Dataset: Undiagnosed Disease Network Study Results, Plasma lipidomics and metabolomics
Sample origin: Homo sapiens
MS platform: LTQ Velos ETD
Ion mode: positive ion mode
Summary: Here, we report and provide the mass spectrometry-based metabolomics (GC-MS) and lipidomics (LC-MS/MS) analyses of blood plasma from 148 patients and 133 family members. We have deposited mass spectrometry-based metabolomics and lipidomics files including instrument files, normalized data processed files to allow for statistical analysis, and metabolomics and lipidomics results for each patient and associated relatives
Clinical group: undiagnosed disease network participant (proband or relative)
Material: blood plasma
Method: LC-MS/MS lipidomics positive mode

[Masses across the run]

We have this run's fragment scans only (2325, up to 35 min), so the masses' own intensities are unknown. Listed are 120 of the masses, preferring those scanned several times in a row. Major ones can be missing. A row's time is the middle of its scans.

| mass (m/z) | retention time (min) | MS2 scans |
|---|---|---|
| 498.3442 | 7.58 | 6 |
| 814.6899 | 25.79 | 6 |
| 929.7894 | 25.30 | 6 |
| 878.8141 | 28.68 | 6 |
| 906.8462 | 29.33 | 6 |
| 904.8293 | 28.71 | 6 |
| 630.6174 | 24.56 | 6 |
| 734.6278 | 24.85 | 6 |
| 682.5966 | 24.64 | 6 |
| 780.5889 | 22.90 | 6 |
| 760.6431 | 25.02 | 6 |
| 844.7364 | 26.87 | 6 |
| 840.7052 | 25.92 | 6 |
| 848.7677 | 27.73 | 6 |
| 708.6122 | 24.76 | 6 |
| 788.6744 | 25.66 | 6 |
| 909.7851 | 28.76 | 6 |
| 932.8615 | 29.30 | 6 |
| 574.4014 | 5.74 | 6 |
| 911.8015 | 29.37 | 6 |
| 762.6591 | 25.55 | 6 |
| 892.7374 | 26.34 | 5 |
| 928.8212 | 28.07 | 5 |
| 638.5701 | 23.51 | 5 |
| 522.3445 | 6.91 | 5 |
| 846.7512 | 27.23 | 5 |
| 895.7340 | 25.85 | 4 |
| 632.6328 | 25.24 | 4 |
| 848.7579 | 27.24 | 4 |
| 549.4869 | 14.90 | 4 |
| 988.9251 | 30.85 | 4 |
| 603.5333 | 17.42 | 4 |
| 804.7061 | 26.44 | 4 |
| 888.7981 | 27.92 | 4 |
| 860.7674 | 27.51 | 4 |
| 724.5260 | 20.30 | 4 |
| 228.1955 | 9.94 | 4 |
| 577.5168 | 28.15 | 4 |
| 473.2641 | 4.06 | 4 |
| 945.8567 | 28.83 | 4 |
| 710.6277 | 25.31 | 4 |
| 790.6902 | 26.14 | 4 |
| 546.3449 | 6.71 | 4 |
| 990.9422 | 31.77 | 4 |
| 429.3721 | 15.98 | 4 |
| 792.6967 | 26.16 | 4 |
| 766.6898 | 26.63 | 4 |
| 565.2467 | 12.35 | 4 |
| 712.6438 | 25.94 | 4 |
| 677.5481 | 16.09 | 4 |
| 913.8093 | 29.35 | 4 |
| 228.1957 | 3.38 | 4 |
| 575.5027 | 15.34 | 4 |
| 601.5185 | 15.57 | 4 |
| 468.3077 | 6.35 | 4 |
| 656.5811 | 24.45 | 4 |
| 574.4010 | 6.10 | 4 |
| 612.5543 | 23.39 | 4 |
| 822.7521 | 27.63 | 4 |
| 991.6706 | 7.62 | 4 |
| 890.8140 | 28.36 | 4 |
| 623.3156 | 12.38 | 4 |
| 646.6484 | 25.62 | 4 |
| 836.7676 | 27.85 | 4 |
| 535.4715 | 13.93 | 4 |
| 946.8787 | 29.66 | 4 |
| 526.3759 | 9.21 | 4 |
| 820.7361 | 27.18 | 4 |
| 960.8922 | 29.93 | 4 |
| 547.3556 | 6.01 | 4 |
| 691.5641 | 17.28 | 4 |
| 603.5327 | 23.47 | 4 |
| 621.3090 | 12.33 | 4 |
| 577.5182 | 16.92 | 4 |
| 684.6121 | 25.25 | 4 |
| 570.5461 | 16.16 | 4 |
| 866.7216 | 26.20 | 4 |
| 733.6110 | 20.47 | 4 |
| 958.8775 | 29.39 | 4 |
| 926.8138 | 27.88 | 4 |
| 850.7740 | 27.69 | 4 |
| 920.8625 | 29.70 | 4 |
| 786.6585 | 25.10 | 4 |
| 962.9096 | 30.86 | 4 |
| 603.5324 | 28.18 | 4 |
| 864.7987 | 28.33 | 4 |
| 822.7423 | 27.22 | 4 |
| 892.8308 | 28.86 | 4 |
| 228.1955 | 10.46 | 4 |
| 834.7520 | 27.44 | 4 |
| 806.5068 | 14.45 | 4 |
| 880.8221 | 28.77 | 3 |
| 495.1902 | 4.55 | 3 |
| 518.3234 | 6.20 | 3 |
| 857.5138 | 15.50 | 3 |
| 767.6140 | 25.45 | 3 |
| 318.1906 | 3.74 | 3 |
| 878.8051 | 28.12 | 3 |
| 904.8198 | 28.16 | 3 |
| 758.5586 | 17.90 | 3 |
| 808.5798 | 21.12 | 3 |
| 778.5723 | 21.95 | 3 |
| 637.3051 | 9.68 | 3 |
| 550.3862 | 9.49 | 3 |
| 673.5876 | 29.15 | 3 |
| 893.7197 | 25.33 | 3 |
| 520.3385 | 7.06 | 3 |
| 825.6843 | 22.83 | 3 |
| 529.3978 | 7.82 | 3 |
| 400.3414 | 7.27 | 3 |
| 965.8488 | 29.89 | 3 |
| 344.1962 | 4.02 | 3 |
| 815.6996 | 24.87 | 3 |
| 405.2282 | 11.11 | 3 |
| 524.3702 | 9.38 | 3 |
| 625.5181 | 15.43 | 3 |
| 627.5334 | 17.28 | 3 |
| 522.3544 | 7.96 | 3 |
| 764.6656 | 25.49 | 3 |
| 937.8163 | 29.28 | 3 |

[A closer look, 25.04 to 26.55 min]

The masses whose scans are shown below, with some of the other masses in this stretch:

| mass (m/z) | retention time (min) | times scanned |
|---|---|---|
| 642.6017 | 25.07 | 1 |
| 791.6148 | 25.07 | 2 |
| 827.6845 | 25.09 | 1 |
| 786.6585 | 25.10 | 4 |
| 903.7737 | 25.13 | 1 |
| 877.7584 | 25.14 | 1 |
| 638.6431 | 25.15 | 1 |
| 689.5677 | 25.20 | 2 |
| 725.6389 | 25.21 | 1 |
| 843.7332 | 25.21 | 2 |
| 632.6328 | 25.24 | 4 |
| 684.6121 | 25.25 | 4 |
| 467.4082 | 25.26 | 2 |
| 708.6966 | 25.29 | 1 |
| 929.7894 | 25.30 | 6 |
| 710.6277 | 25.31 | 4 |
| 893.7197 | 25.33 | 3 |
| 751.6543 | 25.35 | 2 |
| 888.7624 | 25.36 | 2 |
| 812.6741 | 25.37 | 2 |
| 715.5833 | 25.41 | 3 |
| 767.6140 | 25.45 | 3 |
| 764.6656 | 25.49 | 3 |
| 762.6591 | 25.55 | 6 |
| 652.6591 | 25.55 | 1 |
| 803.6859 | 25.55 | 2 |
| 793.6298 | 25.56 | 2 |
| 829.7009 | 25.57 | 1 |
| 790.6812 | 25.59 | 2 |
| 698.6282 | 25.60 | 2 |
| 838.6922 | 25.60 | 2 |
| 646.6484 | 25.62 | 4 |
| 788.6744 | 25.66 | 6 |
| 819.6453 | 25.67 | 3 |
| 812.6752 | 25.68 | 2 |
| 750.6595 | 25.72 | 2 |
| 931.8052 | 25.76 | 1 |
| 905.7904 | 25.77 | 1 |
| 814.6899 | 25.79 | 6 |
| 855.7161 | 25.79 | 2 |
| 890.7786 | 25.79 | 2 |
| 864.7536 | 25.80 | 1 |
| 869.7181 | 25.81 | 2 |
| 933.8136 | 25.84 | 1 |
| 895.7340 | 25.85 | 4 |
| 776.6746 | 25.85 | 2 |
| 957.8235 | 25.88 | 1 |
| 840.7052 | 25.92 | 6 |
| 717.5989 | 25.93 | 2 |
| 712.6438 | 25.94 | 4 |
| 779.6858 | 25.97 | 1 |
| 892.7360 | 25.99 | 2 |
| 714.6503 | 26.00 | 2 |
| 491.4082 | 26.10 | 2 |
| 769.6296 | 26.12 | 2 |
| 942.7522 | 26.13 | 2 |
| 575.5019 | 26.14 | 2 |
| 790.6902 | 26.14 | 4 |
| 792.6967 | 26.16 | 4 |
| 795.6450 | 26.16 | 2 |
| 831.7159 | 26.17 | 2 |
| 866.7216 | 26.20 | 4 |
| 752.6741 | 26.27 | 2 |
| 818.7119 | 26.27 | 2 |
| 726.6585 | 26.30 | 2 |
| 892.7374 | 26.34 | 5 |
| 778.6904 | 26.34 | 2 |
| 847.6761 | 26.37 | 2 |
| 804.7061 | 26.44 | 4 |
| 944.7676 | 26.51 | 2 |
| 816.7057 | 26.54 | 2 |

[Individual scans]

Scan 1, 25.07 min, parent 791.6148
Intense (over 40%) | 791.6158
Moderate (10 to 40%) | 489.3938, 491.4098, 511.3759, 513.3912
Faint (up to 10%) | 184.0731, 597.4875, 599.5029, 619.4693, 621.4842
No annotation.

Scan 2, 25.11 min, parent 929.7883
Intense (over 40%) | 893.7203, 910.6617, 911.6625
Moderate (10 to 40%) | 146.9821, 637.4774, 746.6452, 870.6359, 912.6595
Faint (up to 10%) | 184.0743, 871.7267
Best ion formula, uncertain: C57H105N2O7+. Another ion of the same compound would help confirm this.

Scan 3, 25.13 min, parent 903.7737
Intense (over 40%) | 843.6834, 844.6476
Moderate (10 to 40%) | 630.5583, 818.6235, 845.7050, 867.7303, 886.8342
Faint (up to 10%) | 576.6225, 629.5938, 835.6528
Best ion formula, uncertain: C55H103N2O7+. Another ion of the same compound would help confirm this. Some main peaks are unassigned, so the spectrum may be mixed.

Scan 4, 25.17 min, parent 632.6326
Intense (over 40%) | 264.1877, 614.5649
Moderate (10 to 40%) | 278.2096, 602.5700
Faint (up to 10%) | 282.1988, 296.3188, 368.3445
Best ion formula, uncertain: C42H82NO2+. This scan alone may not settle the call. Some main peaks are unassigned, so the spectrum may be mixed.

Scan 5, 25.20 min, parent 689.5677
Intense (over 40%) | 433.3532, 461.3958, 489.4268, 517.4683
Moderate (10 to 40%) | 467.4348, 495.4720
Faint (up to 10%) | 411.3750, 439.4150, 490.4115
Best ion formula, uncertain: C41H78NaO6+.
Assigned peaks:
489.4268 C30H58NaO3+
461.3958 C28H54NaO3+
439.4150 C28H55O3+
433.3532 C24H49O6+

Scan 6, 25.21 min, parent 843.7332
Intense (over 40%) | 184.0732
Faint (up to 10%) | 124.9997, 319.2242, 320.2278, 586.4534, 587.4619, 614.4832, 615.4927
[M+H]+ of SM 44:1;O2, C49H99N2O6P (rule-based lipid annotation).
Assigned peaks:
184.0732 C5H15NO4P+
124.9997 C2H6O4P+

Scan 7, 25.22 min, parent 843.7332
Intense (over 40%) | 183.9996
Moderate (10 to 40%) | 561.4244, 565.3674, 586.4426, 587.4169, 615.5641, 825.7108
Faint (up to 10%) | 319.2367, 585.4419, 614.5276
The ion is C49H100N2O6P+. This scan alone may not settle the call.

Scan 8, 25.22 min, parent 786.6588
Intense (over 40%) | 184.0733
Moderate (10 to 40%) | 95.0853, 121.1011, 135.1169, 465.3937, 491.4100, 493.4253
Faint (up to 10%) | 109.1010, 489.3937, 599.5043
By mass alone: 135.1169 C10H15+, 121.1011 C9H13+, 109.1010 C8H13+, 95.0853 C7H11+.

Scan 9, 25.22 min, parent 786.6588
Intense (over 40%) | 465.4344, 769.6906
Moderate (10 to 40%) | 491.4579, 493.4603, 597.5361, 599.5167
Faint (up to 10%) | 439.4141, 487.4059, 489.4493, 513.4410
Best ion formula, uncertain: C49H88NO6+. This scan alone may not settle the call.

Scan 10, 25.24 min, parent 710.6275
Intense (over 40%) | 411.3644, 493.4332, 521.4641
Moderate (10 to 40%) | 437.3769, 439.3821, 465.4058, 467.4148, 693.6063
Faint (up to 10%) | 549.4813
The ion is C43H84NO6+. This scan alone may not settle the call.

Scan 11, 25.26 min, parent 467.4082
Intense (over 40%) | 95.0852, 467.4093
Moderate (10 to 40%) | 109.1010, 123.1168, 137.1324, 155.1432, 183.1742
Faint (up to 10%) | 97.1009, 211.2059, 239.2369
Best ion formula, uncertain: C29H55O4+.
Assigned peaks:
467.4093 precursor
239.2369 C16H31O+
211.2059 C14H27O+
183.1742 C12H23O+
155.1432 C10H19O+
137.1324 C10H17+
123.1168 C9H15+
109.1010 C8H13+
97.1009 C7H13+
95.0852 C7H11+

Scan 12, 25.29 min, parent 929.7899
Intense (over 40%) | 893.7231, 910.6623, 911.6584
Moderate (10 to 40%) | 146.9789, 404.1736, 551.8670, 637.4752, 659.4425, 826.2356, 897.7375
Best ion formula, uncertain: C57H105N2O7+. Another ion of the same compound would help confirm this.

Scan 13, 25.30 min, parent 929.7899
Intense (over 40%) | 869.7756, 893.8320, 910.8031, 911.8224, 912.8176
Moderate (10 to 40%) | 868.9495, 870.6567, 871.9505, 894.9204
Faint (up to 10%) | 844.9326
Best ion formula, uncertain: C57H105N2O7+. Another ion of the same compound would help confirm this.

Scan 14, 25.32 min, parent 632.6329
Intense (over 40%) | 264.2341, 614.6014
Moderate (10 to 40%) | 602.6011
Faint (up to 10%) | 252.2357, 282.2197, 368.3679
Likely the lipid Cer 42:1;O2 (C42H83NO3, [M+H-H2O]+). This scan alone may not settle the call.
Assigned peaks:
614.6014 C42H78O2+•

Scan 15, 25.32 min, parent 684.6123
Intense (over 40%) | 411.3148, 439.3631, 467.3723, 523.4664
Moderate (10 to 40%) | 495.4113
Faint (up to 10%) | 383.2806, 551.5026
Best ion formula, uncertain: C41H82NO6+. Some main peaks are unassigned, so the spectrum may be mixed.

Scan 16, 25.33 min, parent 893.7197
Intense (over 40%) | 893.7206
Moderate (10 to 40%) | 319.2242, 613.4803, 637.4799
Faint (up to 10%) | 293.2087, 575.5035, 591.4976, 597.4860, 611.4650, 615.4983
Best ion formula, uncertain: C55H98NaO7+.
Assigned peaks:
893.7206 precursor
637.4799 C39H66NaO5+
615.4983 C39H67O5+
575.5035 C37H67O4+
319.2242 C18H32NaO3+
293.2087 C16H30NaO3+

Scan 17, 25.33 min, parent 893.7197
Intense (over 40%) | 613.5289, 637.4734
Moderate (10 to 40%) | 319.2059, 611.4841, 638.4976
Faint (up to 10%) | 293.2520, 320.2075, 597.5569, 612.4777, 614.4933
The ion is C55H98NaO7+. This scan alone may not settle the call.

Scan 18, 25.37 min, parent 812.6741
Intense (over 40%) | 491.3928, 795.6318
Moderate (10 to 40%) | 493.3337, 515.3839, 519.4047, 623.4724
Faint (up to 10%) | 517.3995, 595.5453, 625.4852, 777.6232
Best ion formula, uncertain: C51H90NO6+.

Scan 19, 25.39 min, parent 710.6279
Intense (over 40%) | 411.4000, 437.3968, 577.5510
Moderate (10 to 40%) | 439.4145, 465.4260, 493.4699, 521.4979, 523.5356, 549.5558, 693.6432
Best ion formula, uncertain: C43H84NO6+. This scan alone may not settle the call.

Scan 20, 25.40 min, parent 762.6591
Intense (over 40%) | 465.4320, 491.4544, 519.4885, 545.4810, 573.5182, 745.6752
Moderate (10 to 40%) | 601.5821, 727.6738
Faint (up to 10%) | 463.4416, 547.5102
Best ion formula, uncertain: C47H88NO6+. This scan alone may not settle the call.

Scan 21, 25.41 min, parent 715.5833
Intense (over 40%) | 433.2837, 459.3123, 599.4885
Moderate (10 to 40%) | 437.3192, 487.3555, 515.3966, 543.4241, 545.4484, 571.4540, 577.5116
The ion is C43H80NaO6+. This scan alone may not settle the call.

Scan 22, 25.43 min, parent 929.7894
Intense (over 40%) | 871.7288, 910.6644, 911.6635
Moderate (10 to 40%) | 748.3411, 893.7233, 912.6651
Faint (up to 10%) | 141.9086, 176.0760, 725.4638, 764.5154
Best ion formula, uncertain: C57H105N2O7+. Another ion of the same compound would help confirm this.

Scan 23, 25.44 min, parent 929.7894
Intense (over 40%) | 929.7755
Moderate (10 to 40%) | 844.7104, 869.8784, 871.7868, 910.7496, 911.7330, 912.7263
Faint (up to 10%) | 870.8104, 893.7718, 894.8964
Best ion formula, uncertain: C57H105N2O7+. Another ion of the same compound would help confirm this.

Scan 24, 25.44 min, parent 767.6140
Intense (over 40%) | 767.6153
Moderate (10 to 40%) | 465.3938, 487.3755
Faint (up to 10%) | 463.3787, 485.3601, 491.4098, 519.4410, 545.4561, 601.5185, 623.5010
Best ion formula, uncertain: C47H84NaO6+.
Assigned peaks:
767.6153 precursor
623.5010 C39H68NaO4+
519.4410 C33H59O4+
491.4098 C31H55O4+
465.3938 C29H53O4+
463.3787 C29H51O4+

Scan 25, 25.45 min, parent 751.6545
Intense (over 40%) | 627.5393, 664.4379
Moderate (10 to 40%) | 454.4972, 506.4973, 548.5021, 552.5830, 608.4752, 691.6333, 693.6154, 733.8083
Best ion formula, uncertain: C45H87N2O6+. Another ion of the same compound would help confirm this.

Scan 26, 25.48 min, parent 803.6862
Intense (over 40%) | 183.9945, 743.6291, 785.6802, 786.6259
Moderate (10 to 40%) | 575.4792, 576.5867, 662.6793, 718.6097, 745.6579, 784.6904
Best ion formula, uncertain: C49H91N2O6+. Another ion of the same compound would help confirm this.

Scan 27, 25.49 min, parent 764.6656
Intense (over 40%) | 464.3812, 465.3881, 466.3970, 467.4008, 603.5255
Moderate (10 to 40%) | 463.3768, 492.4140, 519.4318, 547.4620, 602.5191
Best ion formula, uncertain: C47H88NO6+. What was isolated is the M+2 isotope of that ion.

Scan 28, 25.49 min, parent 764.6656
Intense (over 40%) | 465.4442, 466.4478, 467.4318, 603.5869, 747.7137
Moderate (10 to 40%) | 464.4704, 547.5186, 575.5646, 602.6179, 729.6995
Best ion formula, uncertain: C47H88NO6+. What was isolated is the M+2 isotope of that ion.

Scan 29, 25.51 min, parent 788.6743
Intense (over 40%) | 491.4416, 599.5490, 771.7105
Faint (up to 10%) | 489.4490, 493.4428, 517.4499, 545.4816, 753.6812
Best ion formula, uncertain: C49H90NO6+. This scan alone may not settle the call.

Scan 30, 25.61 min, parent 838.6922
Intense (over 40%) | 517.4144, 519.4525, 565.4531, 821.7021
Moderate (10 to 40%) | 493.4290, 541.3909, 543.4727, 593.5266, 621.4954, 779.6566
Best ion formula, uncertain: C53H92NO6+.

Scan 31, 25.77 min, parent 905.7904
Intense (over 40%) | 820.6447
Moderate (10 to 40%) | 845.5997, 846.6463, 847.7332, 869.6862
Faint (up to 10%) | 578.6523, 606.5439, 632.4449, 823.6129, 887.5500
Best ion formula, uncertain: C55H105N2O7+. Another ion of the same compound would help confirm this. Some main peaks are unassigned, so the spectrum may be mixed.

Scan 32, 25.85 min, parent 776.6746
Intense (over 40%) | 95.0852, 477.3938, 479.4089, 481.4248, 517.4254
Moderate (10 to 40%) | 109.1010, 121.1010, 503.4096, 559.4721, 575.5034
Level 3: TG 45:3 | C48H86O6 | [M+NH4]+.
Assigned peaks:
575.5034 C37H67O4+
559.4721 C36H63O4+
517.4254 C33H57O4+
503.4096 C32H55O4+
481.4248 C30H57O4+
479.4089 C30H55O4+
477.3938 C30H53O4+
121.1010 C9H13+
109.1010 C8H13+
95.0852 C7H11+

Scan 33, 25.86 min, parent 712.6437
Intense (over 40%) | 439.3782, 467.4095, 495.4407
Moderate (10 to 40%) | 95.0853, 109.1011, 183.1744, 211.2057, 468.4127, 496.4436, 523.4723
Lipid: TG 40:0 (C43H82O6, [M+NH4]+).
Assigned peaks:
523.4723 C33H63O4+
495.4407 C31H59O4+
467.4095 C29H55O4+
439.3782 C27H51O4+
211.2057 C14H27O+
183.1744 C12H23O+
109.1011 C8H13+
95.0853 C7H11+

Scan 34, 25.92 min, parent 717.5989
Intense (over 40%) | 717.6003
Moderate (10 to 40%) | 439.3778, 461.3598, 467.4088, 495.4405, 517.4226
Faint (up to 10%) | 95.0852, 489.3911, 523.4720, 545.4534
Elutes with scan 33, and the two masses fit one molecule, C43H82O6, as [M+NH4]+ there and [M+Na]+ here. So this ion is probably C43H82NaO6+.
Assigned peaks:
717.6003 precursor
545.4534 C33H62NaO4+
523.4720 C33H63O4+
517.4226 C31H58NaO4+
495.4405 C31H59O4+
489.3911 C29H54NaO4+
461.3598 C27H50NaO4+
439.3778 C27H51O4+
95.0852 C7H11+

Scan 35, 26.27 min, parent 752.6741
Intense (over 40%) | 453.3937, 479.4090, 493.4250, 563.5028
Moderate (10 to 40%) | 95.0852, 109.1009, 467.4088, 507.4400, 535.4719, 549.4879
Level 3: TG 43:1 | C46H86O6 | [M+NH4]+.
Assigned peaks:
563.5028 C36H67O4+
549.4879 C35H65O4+
535.4719 C34H63O4+
507.4400 C32H59O4+
493.4250 C31H57O4+
479.4090 C30H55O4+
467.4088 C29H55O4+
453.3937 C28H53O4+
109.1009 C8H13+
95.0852 C7H11+

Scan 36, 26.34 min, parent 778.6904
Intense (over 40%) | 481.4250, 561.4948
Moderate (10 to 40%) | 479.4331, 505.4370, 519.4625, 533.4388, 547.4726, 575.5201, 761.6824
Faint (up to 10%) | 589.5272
The ion is C48H92NO6+.
Assigned peaks:
547.4726 C35H63O4+
519.4625 C30H63O6+
481.4250 C30H57O4+

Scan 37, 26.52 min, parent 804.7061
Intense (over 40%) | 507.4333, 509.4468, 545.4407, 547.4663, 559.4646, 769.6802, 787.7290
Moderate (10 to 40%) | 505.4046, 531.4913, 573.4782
The ion is C50H94NO6+.

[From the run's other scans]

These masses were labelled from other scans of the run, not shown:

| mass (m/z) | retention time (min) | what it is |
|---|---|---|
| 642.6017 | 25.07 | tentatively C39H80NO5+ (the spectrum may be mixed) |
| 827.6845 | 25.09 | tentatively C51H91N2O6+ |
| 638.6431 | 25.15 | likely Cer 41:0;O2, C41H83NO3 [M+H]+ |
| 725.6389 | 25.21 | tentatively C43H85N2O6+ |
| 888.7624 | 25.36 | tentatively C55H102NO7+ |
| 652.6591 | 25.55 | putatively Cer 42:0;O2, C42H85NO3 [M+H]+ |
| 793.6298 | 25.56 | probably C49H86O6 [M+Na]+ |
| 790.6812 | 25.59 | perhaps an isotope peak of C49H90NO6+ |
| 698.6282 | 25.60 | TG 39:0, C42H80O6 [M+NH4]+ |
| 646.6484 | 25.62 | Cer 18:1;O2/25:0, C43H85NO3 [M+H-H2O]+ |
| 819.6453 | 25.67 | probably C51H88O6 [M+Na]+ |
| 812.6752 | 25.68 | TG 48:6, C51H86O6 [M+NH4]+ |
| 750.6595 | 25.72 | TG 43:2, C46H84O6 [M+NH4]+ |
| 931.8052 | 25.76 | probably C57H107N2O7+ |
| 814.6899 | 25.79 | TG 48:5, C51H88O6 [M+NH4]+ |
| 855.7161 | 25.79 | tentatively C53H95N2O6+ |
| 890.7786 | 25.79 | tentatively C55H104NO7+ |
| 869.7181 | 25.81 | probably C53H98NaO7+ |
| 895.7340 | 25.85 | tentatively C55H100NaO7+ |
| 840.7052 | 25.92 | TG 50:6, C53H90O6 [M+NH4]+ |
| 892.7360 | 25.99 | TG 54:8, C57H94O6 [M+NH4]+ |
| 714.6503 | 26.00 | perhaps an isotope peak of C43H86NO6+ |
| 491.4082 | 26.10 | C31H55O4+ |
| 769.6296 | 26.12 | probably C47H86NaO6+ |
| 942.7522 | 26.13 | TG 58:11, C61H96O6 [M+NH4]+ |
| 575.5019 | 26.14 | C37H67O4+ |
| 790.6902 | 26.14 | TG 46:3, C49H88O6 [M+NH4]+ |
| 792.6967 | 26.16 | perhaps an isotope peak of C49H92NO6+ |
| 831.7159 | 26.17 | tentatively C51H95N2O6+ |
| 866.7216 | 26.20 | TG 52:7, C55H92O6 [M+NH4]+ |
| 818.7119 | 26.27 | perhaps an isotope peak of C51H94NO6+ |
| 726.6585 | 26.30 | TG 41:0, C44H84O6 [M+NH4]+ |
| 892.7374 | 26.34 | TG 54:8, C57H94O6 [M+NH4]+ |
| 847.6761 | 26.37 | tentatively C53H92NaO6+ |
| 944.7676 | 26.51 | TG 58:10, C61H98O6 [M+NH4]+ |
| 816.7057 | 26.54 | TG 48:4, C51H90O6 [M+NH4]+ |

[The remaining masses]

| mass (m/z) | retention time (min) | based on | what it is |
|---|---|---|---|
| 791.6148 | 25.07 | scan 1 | unknown |
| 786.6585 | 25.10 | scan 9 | tentatively C49H88NO6+ |
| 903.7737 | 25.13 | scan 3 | tentatively C55H103N2O7+ (the spectrum may be mixed) |
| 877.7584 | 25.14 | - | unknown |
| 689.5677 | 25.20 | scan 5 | tentatively C41H78NaO6+ |
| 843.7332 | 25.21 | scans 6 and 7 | SM 44:1;O2, C49H99N2O6P [M+H]+ |
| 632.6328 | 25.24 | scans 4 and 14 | likely Cer 42:1;O2, C42H83NO3 [M+H-H2O]+ |
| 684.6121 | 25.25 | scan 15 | tentatively C41H82NO6+ (the spectrum may be mixed) |
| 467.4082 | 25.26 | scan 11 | tentatively C29H55O4+ |
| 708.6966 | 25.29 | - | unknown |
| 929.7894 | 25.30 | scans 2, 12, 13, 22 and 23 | tentatively C57H105N2O7+ |
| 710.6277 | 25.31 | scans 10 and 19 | probably C43H84NO6+ |
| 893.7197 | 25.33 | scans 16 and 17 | tentatively C55H98NaO7+ |
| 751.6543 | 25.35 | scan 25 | tentatively C45H87N2O6+ |
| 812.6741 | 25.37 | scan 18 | tentatively C51H90NO6+ |
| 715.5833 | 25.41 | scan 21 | probably C43H80NaO6+ |
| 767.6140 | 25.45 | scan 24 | tentatively C47H84NaO6+ |
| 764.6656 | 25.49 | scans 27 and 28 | perhaps an isotope peak of C47H88NO6+ |
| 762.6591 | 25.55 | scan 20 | tentatively C47H88NO6+ |
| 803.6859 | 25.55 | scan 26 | tentatively C49H91N2O6+ |
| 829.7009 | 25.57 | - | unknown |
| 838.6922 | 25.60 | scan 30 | tentatively C53H92NO6+ |
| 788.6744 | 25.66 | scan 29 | tentatively C49H90NO6+ |
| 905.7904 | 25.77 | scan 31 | tentatively C55H105N2O7+ (the spectrum may be mixed) |
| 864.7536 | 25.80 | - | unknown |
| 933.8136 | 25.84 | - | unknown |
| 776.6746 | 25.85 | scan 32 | TG 45:3, C48H86O6 [M+NH4]+ |
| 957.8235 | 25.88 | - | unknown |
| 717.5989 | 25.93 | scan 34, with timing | probably [M+Na]+ of the molecule that gives 712.6438 (TG 40:0) |
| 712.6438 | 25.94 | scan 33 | TG 40:0, C43H82O6 [M+NH4]+ |
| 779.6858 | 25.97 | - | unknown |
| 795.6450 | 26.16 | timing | probably [M+Na]+ of the molecule that gives 790.6902 (TG 46:3) |
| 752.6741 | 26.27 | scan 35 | TG 43:1, C46H86O6 [M+NH4]+ |
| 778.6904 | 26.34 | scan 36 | C48H92NO6+ |
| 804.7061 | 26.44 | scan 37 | probably C50H94NO6+ |

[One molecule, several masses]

- At 25.94 min, 2 masses probably come from one molecule, TG 40:0 (C43H82O6): 712.6438 [M+NH4]+ and 717.5989 [M+Na]+.
- At 26.14 min, 2 masses probably come from one molecule, TG 46:3 (C49H88O6): 790.6902 [M+NH4]+ and 795.6450 [M+Na]+.